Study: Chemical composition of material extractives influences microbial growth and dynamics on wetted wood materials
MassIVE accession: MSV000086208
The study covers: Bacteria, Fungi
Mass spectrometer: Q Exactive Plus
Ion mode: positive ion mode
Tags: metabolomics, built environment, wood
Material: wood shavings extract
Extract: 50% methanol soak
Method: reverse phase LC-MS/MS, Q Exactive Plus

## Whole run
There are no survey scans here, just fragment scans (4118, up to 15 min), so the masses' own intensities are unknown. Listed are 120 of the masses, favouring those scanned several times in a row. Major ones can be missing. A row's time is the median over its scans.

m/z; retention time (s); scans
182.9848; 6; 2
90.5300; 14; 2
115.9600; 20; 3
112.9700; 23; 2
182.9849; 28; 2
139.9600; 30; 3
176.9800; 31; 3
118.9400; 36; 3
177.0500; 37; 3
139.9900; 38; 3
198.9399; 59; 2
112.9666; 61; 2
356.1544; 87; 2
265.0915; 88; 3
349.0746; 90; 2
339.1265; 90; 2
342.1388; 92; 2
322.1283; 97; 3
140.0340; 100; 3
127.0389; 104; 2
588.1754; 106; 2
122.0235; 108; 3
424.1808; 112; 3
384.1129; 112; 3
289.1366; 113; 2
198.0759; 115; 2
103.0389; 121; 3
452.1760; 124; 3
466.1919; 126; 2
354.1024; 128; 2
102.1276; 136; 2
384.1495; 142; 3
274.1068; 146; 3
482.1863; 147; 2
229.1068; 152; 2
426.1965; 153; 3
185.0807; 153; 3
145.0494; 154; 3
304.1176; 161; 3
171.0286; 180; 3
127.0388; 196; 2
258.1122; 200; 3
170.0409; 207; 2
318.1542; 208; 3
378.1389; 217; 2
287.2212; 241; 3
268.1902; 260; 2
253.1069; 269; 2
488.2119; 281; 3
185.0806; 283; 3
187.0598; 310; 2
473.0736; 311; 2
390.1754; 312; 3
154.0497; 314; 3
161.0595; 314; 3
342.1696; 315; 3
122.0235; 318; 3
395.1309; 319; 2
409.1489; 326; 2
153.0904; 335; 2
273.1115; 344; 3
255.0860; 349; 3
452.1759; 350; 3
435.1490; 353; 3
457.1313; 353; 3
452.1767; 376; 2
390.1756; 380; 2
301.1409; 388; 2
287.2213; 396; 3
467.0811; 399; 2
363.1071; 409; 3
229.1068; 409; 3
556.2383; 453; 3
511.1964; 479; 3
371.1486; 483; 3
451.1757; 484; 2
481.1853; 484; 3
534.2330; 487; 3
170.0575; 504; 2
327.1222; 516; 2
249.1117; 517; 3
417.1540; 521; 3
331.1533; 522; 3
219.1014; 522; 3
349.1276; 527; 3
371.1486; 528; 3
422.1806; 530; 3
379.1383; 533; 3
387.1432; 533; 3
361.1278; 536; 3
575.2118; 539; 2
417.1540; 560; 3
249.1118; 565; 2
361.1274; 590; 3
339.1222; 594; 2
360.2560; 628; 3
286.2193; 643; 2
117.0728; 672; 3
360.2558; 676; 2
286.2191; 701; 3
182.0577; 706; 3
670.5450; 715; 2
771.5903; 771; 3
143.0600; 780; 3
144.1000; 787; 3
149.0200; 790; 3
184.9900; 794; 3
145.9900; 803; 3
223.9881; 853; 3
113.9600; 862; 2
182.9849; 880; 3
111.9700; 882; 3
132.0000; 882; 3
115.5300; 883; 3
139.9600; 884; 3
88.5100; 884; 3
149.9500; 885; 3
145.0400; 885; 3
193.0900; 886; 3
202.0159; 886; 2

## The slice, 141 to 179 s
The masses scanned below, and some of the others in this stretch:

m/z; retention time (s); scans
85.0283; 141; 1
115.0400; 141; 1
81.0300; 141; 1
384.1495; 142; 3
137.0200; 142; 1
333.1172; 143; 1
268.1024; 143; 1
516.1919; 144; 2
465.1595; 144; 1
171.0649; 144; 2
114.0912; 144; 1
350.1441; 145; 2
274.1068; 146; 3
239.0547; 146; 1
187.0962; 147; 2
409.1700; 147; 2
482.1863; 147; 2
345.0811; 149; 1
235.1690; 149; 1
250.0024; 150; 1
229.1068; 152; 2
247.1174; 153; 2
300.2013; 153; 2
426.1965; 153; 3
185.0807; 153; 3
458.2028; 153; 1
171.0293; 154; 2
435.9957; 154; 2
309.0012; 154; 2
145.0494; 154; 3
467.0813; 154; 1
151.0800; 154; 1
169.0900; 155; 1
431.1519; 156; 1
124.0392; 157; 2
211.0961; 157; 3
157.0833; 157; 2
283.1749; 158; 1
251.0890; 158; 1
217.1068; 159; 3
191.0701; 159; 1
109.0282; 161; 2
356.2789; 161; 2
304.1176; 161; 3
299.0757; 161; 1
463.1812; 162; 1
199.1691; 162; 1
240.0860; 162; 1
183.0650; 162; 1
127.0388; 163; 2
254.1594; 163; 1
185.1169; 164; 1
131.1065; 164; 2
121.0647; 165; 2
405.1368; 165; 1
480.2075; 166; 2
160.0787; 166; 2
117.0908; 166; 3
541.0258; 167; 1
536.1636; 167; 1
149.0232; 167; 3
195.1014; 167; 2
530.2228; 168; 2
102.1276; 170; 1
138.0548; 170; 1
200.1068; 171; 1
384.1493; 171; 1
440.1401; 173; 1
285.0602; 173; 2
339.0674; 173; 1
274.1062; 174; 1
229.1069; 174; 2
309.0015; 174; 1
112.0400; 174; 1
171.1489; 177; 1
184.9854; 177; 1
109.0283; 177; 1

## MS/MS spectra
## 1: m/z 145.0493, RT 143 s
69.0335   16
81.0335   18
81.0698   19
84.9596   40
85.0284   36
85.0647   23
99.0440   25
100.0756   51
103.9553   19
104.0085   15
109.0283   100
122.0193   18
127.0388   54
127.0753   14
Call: The ion is C6H9O4+. Estimated probability 0.99.
Peaks:
- 69.0335 = C4H5O+
- 81.0335 = C5H5O+
- 85.0284 = C4H5O2+
- 99.0440 = C5H7O2+
- 109.0283 = C6H5O2+
- 127.0388 = C6H7O3+

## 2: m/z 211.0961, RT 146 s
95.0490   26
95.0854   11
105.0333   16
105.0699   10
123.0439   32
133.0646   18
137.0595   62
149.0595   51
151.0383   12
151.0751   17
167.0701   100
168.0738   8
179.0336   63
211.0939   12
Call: The ion is C11H15O4+. A better scan would help confirm this. Estimated probability 0.98.
Peaks:
- 95.0490 = C6H7O+
- 95.0854 = C7H11+
- 105.0333 = C7H5O+
- 105.0699 = C8H9+
- 123.0439 = C7H7O2+
- 133.0646 = C9H9O+
- 137.0595 = C8H9O2+
- 149.0595 = C9H9O2+
- 151.0383 = C8H7O3+
- 151.0751 = C9H11O2+
- 167.0701 = C9H11O3+
- 211.0939 = C11H15O4+ (precursor)

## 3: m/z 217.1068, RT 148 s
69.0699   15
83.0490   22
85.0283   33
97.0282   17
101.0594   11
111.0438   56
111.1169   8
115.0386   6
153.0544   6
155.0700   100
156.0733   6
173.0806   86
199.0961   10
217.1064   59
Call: The ion is C10H17O5+. Estimated probability 0.99.
Peaks:
- 69.0699 = C5H9+
- 83.0490 = C5H7O+
- 85.0283 = C4H5O2+
- 97.0282 = C5H5O2+
- 101.0594 = C5H9O2+
- 111.0438 = C6H7O2+
- 111.1169 = C8H15+
- 115.0386 = C5H7O3+
- 153.0544 = C8H9O3+
- 155.0700 = C8H11O3+
- 173.0806 = C8H13O4+
- 199.0961 = C10H15O4+
- 217.1064 = C10H17O5+ (precursor)

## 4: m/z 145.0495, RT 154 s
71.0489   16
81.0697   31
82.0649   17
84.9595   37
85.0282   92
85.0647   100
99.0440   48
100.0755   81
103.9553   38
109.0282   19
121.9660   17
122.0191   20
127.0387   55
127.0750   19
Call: The ion is C6H9O4+. Estimated probability 1.00.
Peaks:
- 71.0489 = C4H7O+
- 85.0282 = C4H5O2+
- 99.0440 = C5H7O2+
- 109.0282 = C6H5O2+
- 127.0387 = C6H7O3+

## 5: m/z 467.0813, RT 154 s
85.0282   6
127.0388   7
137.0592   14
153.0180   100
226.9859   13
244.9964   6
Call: C20H19O13+; most likely C20H20O14 as [M+H-H2O]+. No structure assigned. Estimated probability 0.85. Likely class: Benzene and substituted derivatives.
Possible structures for C20H20O14 [M+H-H2O]+ (probability):
- Hamamelitannin, O=C(OCC1OC(O)C(O)(COC(=O)c2cc(O)c(O)c(O)c2)C1O)c1cc(O)c(O)c(O)c1: 10%
- O=C(OCC1OC(O)C(OC(=O)c2cc(O)c(O)c(O)c2)C(O)C1O)c1cc(O)c(O)c(O)c1: 9%
- O=C(OCC1OC(OC(=O)c2cc(O)c(O)c(O)c2)C(O)C(O)C1O)c1cc(O)c(O)c(O)c1: 8%
- O=CC(O)C(O)C(OC(=O)c1cc(O)c(O)c(O)c1)C(O)COC(=O)c1cc(O)c(O)c(O)c1: 6%
- O=C(OCC1OC(O)C(O)C(OC(=O)c2cc(O)c(O)c(O)c2)C1O)c1cc(O)c(O)c(O)c1: 4%
- other: 63%
Peaks:
- 85.0282 = C4H5O2+
- 127.0388 = C6H7O3+
- 137.0592 = C8H9O2+
- 153.0180 = C7H5O4+

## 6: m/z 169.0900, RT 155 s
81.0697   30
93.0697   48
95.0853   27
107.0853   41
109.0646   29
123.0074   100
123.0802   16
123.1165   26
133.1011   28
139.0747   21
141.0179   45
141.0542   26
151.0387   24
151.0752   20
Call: Small ions: 123.1165 C9H15+, 107.0853 C8H11+, 95.0853 C7H11+, 93.0697 C7H9+.

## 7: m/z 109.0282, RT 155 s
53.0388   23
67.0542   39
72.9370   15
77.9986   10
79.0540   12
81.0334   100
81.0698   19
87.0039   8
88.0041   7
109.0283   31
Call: The ion is C6H5O2+. May be an in-source fragment. Estimated probability 0.96.
Peaks:
- 53.0388 = C4H5+
- 81.0334 = C5H5O+
- 109.0283 = C6H5O2+ (precursor)

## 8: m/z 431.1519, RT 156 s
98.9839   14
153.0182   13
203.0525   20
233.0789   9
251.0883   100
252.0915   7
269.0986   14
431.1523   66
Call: C17H28NaO11+; most likely C17H28O11 as [M+Na]+. No structure assigned. Estimated probability 0.97. Likely class: Prenol lipids.
Peaks:
- 153.0182 = C7H5O4+
- 203.0525 = C6H12NaO6+
- 233.0789 = C11H14NaO4+
- 251.0883 = C11H16NaO5+
- 269.0986 = C11H18NaO6+
- 431.1523 = C17H28NaO11+ (precursor)

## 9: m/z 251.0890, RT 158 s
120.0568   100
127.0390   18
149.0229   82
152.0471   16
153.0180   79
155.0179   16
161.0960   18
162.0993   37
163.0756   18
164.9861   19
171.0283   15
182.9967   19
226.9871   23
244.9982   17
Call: C11H16NaO5+; most likely C11H16O5 as [M+Na]+. No structure assigned. This ion alone may not settle the call. Estimated probability 0.91.
Peaks:
- 120.0568 = C8H8O+•
- 127.0390 = C6H7O3+
- 149.0229 = C8H5O3+
- 152.0471 = C8H8O3+•
- 153.0180 = C7H5O4+
- 163.0756 = C10H11O2+
- 171.0283 = C7H7O5+

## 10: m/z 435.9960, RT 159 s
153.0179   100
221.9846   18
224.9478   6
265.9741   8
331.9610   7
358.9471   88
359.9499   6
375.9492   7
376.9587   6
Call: Likely inorganic or metal-containing ion. Estimated probability 0.80.

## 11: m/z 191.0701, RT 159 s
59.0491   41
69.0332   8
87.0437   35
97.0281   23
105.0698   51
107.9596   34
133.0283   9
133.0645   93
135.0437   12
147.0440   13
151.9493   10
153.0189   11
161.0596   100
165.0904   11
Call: The ion is C11H11O3+. Estimated probability 1.00.
Peaks:
- 59.0491 = C3H7O+
- 69.0332 = C4H5O+
- 87.0437 = C4H7O2+
- 97.0281 = C5H5O2+
- 105.0698 = C8H9+
- 133.0283 = C8H5O2+
- 133.0645 = C9H9O+
- 135.0437 = C8H7O2+
- 147.0440 = C9H7O2+
- 161.0596 = C10H9O2+

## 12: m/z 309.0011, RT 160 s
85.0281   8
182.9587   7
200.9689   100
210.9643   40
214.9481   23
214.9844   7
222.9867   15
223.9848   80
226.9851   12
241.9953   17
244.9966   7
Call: Likely inorganic or metal-containing ion. Estimated probability 0.80.

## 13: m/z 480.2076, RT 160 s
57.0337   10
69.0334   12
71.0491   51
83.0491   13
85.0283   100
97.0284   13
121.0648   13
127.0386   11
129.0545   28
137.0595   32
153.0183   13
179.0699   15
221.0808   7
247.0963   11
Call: [M+NH4]+ of C20H30O12. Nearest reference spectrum Verbasoside, CC1OC(OC2C(O)C(CO)OC(OCCc3ccc(O)c(O)c3)C2O)C(O)C(O)C1O; the fit is partial, so an isomer is as likely. (Organic oxygen compounds / Organooxygen compounds).
Peaks:
- 69.0334 = C4H5O+
- 71.0491 = C4H7O+
- 83.0491 = C5H7O+
- 85.0283 = C4H5O2+
- 97.0284 = C5H5O2+
- 127.0386 = C6H7O3+
- 129.0545 = C6H9O3+
- 137.0595 = C8H9O2+
- 179.0699 = C10H11O3+
- 221.0808 = C12H13O4+
- 247.0963 = C14H15O4+

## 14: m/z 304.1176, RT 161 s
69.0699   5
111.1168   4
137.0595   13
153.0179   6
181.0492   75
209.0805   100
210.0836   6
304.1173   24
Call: Tentative composition C16H18NO5+. This ion alone may not settle the call. Estimated probability 0.87.
Peaks:
- 69.0699 = C5H9+
- 137.0595 = C8H9O2+
- 153.0179 = C7H5O4+
- 181.0492 = C9H9O4+
- 209.0805 = C11H13O4+
- 304.1173 = C16H18NO5+ (precursor)

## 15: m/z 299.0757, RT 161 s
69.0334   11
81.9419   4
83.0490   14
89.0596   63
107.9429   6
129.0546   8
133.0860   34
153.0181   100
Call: Tentative composition C13H15O8+. Estimated probability 0.78.
Peaks:
- 69.0334 = C4H5O+
- 83.0490 = C5H7O+
- 89.0596 = C4H9O2+
- 129.0546 = C6H9O3+
- 153.0181 = C7H5O4+

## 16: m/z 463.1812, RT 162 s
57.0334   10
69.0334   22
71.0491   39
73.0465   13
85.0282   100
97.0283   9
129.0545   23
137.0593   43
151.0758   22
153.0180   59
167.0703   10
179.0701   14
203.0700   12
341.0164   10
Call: Appears at about the same time as scan 13, and the two masses fit one molecule, C20H30O12, as [M+NH4]+ there and [M+H]+ here. So this ion is probably C20H31O12+.
Peaks:
- 57.0334 = C3H5O+
- 69.0334 = C4H5O+
- 71.0491 = C4H7O+
- 85.0282 = C4H5O2+
- 97.0283 = C5H5O2+
- 129.0545 = C6H9O3+
- 137.0593 = C8H9O2+
- 151.0758 = C9H11O2+
- 153.0180 = C7H5O4+
- 167.0703 = C9H11O3+
- 179.0701 = C10H11O3+
- 203.0700 = C12H11O3+

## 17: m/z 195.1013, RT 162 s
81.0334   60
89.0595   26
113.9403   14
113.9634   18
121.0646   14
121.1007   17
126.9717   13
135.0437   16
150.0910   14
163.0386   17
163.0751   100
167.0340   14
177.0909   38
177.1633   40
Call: C11H15O3+; most likely C11H14O3 as [M+H]+. No structure assigned. Estimated probability 0.88.
Peaks:
- 81.0334 = C5H5O+
- 121.0646 = C8H9O+
- 121.1007 = C9H13+
- 135.0437 = C8H7O2+
- 163.0751 = C10H11O2+
- 177.0909 = C11H13O2+

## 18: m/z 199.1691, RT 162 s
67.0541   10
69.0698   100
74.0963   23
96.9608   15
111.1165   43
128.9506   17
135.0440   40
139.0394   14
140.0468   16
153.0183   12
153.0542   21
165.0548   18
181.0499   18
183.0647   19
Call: C12H23O2+; most likely C12H22O2 as [M+H]+. No structure assigned. Much of the strong signal is not assigned to this ion.

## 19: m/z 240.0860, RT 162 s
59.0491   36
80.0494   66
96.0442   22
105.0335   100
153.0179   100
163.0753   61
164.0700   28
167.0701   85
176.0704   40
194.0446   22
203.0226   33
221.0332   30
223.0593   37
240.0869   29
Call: Likely calcium adduct ion: CaC5H18N3O5+. Estimated probability 0.53.

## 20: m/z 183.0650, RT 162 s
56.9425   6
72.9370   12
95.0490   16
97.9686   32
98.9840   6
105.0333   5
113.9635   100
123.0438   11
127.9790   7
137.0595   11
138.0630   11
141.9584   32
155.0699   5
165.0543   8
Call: C9H11O4+; most likely C9H10O4 as [M+H]+. No structure assigned. Much of the strong signal is not assigned to this ion.

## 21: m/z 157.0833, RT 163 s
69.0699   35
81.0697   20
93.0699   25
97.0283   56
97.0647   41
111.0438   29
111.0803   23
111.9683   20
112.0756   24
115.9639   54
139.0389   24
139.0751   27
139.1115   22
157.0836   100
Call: Tentative composition C6H14NaO3+. A better scan would help confirm this.

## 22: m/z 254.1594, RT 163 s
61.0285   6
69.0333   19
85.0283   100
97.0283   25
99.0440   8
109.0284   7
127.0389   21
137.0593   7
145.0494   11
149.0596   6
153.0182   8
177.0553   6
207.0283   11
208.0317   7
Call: C10H24NO6+; most likely C10H20O6 as [M+NH4]+. No structure assigned. Estimated probability 0.91.
Possible structures for C10H20O6 [M+NH4]+ (probability):
- Butyl-a-glucopyranoside, CCCCOC1OC(CO)C(O)C(O)C1O: 28%
- 2-butan-2-yloxy-6-(hydroxymethyl)oxane-3,4,5-triol, CCC(C)OC1OC(CO)C(O)C(O)C1O: 9%
- 2-(hydroxymethyl)-6-(2-methylpropoxy)oxane-3,4,5-triol, CC(C)COC1OC(CO)C(O)C(O)C1O: 7%
- n-butyl-beta-d-fructopyranoside, CCCCOC1(CO)OCC(O)C(O)C1O: 3%
- other: 53%
Peaks:
- 61.0285 = C2H5O2+
- 69.0333 = C4H5O+
- 85.0283 = C4H5O2+
- 97.0283 = C5H5O2+
- 99.0440 = C5H7O2+
- 109.0284 = C6H5O2+
- 127.0389 = C6H7O3+
- 137.0593 = C8H9O2+

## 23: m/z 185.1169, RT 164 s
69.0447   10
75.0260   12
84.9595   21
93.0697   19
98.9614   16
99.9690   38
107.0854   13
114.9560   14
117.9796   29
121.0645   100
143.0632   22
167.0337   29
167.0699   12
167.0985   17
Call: The ion is C10H17O3+. Much of the strong signal is not assigned to this ion.

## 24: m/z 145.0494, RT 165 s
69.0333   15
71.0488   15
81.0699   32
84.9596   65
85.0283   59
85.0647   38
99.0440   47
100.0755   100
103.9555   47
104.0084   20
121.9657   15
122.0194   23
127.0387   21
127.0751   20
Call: Tentative composition C6H9O4+. Much of the strong signal is not assigned to this ion.

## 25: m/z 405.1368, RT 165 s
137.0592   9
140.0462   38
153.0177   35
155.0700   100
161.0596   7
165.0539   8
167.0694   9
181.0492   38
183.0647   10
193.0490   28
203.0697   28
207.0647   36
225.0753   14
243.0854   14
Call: C17H25O11+; most likely C17H24O11 as [M+H]+. No structure assigned. Estimated probability 0.93.
Peaks:
- 137.0592 = C8H9O2+
- 140.0462 = C7H8O3+•
- 153.0177 = C7H5O4+
- 155.0700 = C8H11O3+
- 161.0596 = C10H9O2+
- 165.0539 = C9H9O3+
- 167.0694 = C9H11O3+
- 181.0492 = C9H9O4+
- 183.0647 = C9H11O4+
- 193.0490 = C10H9O4+
- 203.0697 = C12H11O3+
- 207.0647 = C11H11O4+
- 225.0753 = C11H13O5+
- 243.0854 = C11H15O6+

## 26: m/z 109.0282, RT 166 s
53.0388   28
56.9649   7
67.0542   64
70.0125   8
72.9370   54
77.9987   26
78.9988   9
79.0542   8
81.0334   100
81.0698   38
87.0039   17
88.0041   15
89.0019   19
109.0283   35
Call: The ion is C6H5O2+. May be an in-source fragment.

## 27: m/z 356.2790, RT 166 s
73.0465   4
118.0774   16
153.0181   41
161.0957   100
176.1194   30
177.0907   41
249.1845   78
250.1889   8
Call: [M+NH4]+ of C20H34O4; best candidate, uncertain: 1,4-bis(2-tert-butylperoxypropan-2-yl)benzene, CC(C)(C)OOC(C)(C)c1ccc(C(C)(C)OOC(C)(C)C)cc1. Estimated probability 0.55.
Possible structures for C20H34O4 [M+NH4]+ (probability):
- 1,4-bis(2-tert-butylperoxypropan-2-yl)benzene, CC(C)(C)OOC(C)(C)c1ccc(C(C)(C)OOC(C)(C)C)cc1: 55%
- other: 45%
Peaks:
- 118.0774 = C9H10+•
- 161.0957 = C11H13O+
- 176.1194 = C12H16O+•
- 177.0907 = C11H13O2+

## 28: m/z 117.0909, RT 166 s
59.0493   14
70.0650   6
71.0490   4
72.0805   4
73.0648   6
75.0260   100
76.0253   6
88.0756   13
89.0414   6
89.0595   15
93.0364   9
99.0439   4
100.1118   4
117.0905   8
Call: Tentative composition C6H13O2+. A better scan would help confirm this. Much of the strong signal is not assigned to this ion.

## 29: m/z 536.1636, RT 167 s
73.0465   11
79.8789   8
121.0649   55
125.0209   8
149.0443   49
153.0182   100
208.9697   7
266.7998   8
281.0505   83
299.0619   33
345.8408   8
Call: Small ions: 149.0443 C5H9O5+, 121.0649 C8H9O+.

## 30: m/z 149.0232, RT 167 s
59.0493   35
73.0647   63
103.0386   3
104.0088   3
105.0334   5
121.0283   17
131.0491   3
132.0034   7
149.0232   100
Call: Tentative composition C8H5O3+. A better scan would help confirm this.

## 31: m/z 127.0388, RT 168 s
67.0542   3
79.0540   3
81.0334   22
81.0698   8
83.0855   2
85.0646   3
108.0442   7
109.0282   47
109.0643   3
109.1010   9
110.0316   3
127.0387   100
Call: The ion is C6H7O3+. May be an in-source fragment. Estimated probability 1.00.
Peaks:
- 81.0334 = C5H5O+
- 109.0282 = C6H5O2+
- 127.0387 = C6H7O3+ (precursor)

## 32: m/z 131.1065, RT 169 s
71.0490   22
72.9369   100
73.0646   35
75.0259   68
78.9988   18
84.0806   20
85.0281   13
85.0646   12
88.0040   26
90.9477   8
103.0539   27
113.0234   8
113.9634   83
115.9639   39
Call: Mass differences fit C2H6O to 85.0646. Small ions: 85.0646 C5H9O+, 84.0806 C5H10N+, 73.0646 C4H9O+, 71.0490 C4H7O+.

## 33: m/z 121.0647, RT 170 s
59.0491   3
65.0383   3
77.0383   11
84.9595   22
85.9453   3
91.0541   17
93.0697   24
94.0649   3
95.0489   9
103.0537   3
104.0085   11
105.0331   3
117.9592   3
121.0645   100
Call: The ion is C8H9O+. A better scan would help confirm this. Estimated probability 0.98.
Peaks:
- 65.0383 = C5H5+
- 77.0383 = C6H5+
- 91.0541 = C7H7+
- 93.0697 = C7H9+
- 95.0489 = C6H7O+
- 103.0537 = C8H7+
- 105.0331 = C7H5O+
- 121.0645 = C8H9O+ (precursor)

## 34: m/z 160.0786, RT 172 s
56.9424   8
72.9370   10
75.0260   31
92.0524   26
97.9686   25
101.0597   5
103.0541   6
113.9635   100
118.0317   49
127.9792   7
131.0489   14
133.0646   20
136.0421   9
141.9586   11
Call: Mass differences fit C3H6 to 118.0317.

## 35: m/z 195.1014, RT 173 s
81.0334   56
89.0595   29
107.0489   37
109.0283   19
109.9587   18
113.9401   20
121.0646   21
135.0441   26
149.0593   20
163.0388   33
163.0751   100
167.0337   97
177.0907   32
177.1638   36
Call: C11H15O3+; most likely C11H14O3 as [M+H]+. No structure assigned. Estimated probability 0.87.
Peaks:
- 81.0334 = C5H5O+
- 107.0489 = C7H7O+
- 109.0283 = C6H5O2+
- 121.0646 = C8H9O+
- 135.0441 = C8H7O2+
- 149.0593 = C9H9O2+
- 163.0751 = C10H11O2+
- 177.0907 = C11H13O2+

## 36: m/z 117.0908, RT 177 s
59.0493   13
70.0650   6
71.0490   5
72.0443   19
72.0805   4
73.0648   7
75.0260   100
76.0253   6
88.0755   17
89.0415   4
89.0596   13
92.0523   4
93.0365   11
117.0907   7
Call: Tentative composition C6H13O2+. A better scan would help confirm this. Much of the strong signal is not assigned to this ion.

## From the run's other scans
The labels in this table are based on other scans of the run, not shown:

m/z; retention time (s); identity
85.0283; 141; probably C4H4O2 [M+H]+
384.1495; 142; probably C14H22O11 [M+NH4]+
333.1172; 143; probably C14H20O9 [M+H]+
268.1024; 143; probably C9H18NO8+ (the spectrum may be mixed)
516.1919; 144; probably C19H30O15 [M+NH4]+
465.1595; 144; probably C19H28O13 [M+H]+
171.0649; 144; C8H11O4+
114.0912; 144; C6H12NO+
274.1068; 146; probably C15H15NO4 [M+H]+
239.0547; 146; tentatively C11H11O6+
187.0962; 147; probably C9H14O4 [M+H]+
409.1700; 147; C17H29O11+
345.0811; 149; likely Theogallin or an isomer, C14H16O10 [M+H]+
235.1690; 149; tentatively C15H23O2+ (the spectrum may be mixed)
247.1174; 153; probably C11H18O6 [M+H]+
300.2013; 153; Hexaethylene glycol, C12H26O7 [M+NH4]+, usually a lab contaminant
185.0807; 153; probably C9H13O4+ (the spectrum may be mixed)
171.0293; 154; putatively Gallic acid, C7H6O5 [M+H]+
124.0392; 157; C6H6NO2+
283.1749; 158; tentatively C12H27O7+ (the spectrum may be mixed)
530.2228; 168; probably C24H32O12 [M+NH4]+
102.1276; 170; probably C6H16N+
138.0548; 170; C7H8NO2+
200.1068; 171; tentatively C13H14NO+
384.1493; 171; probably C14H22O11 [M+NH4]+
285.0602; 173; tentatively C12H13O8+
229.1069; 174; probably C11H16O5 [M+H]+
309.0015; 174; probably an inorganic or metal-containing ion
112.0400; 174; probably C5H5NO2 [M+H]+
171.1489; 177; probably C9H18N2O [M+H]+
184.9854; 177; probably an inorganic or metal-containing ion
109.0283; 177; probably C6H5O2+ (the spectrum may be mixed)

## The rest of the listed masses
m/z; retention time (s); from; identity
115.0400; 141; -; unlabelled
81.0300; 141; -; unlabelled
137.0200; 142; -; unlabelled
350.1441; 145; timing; probably [M+NH4]+ of the molecule that gives 333.1172 (C14H20O9)
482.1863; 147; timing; probably [M+NH4]+ of the molecule that gives 465.1595 (C19H28O13)
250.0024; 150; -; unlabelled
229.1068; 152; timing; probably [M+H-H2O]+ of the molecule that gives 247.1174 (C11H18O6)
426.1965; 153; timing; probably [M+NH4]+ of the molecule that gives 431.1519 (C17H28O11)
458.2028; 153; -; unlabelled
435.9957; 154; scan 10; probably an inorganic or metal-containing ion
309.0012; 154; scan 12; probably an inorganic or metal-containing ion
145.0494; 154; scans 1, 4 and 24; C6H9O4+
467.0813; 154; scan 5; probably C20H20O14 [M+H-H2O]+
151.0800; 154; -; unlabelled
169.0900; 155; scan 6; unlabelled
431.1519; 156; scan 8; probably C17H28O11 [M+Na]+
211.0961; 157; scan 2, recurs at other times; probably C11H15O4+ (perhaps background, or a peak's tail)
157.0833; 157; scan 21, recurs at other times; tentatively C6H14NaO3+ (perhaps background, or a peak's tail)
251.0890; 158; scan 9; probably C11H16O5 [M+Na]+
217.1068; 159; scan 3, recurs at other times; C10H17O5+ (perhaps background, or a peak's tail)
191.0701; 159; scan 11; C11H11O3+
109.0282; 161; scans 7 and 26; C6H5O2+
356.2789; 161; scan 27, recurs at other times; tentatively 1,4-bis(2-tert-butylperoxypropan-2-yl)benzene, C20H34O4 [M+NH4]+, usually a lab contaminant (perhaps background, or a peak's tail)
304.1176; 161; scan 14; tentatively C16H18NO5+
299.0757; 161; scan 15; tentatively C13H15O8+
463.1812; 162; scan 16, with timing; probably [M+H]+ of the molecule that gives 480.2075 (tentatively Verbasoside or an isomer)
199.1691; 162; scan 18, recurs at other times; probably C12H22O2 [M+H]+ (the spectrum may be mixed) (perhaps background, or a peak's tail)
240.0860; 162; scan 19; probably a calcium adduct ion
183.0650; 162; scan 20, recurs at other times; probably C9H10O4 [M+H]+ (the spectrum may be mixed) (perhaps background, or a peak's tail)
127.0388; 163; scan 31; C6H7O3+
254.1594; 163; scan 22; probably C10H20O6 [M+NH4]+
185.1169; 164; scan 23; probably C10H17O3+ (the spectrum may be mixed)
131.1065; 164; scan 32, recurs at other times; unlabelled (perhaps background, or a peak's tail)
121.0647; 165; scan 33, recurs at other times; probably C8H9O+ (perhaps background, or a peak's tail)
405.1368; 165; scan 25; probably C17H24O11 [M+H]+
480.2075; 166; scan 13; tentatively Verbasoside or an isomer, C20H30O12 [M+NH4]+
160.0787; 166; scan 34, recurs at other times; unlabelled (perhaps background, or a peak's tail)
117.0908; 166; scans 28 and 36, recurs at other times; tentatively C6H13O2+ (the spectrum may be mixed) (perhaps background, or a peak's tail)
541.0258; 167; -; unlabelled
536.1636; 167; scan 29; unlabelled
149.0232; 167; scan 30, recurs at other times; tentatively C8H5O3+ (perhaps background, or a peak's tail)
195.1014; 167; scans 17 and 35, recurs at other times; probably C11H14O3 [M+H]+ (perhaps background, or a peak's tail)
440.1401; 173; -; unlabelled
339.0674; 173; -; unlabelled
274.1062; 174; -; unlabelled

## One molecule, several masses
- At 143 s, 2 masses probably come from one molecule, C14H20O9: 333.1172 [M+H]+ and 350.1441 [M+NH4]+.
- At 144 s, 2 masses probably come from one molecule, C19H28O13: 465.1595 [M+H]+ and 482.1863 [M+NH4]+.
- At 153 s, 2 masses probably come from one molecule, C11H18O6: 247.1174 [M+H]+ and 229.1068 [M+H-H2O]+.
- At 156 s, 2 masses probably come from one molecule, C17H28O11: 431.1519 [M+Na]+ and 426.1965 [M+NH4]+.
- At 166 s, 2 masses probably come from one molecule, tentatively Verbasoside or an isomer (C20H30O12): 480.2075 [M+NH4]+ and 463.1812 [M+H]+.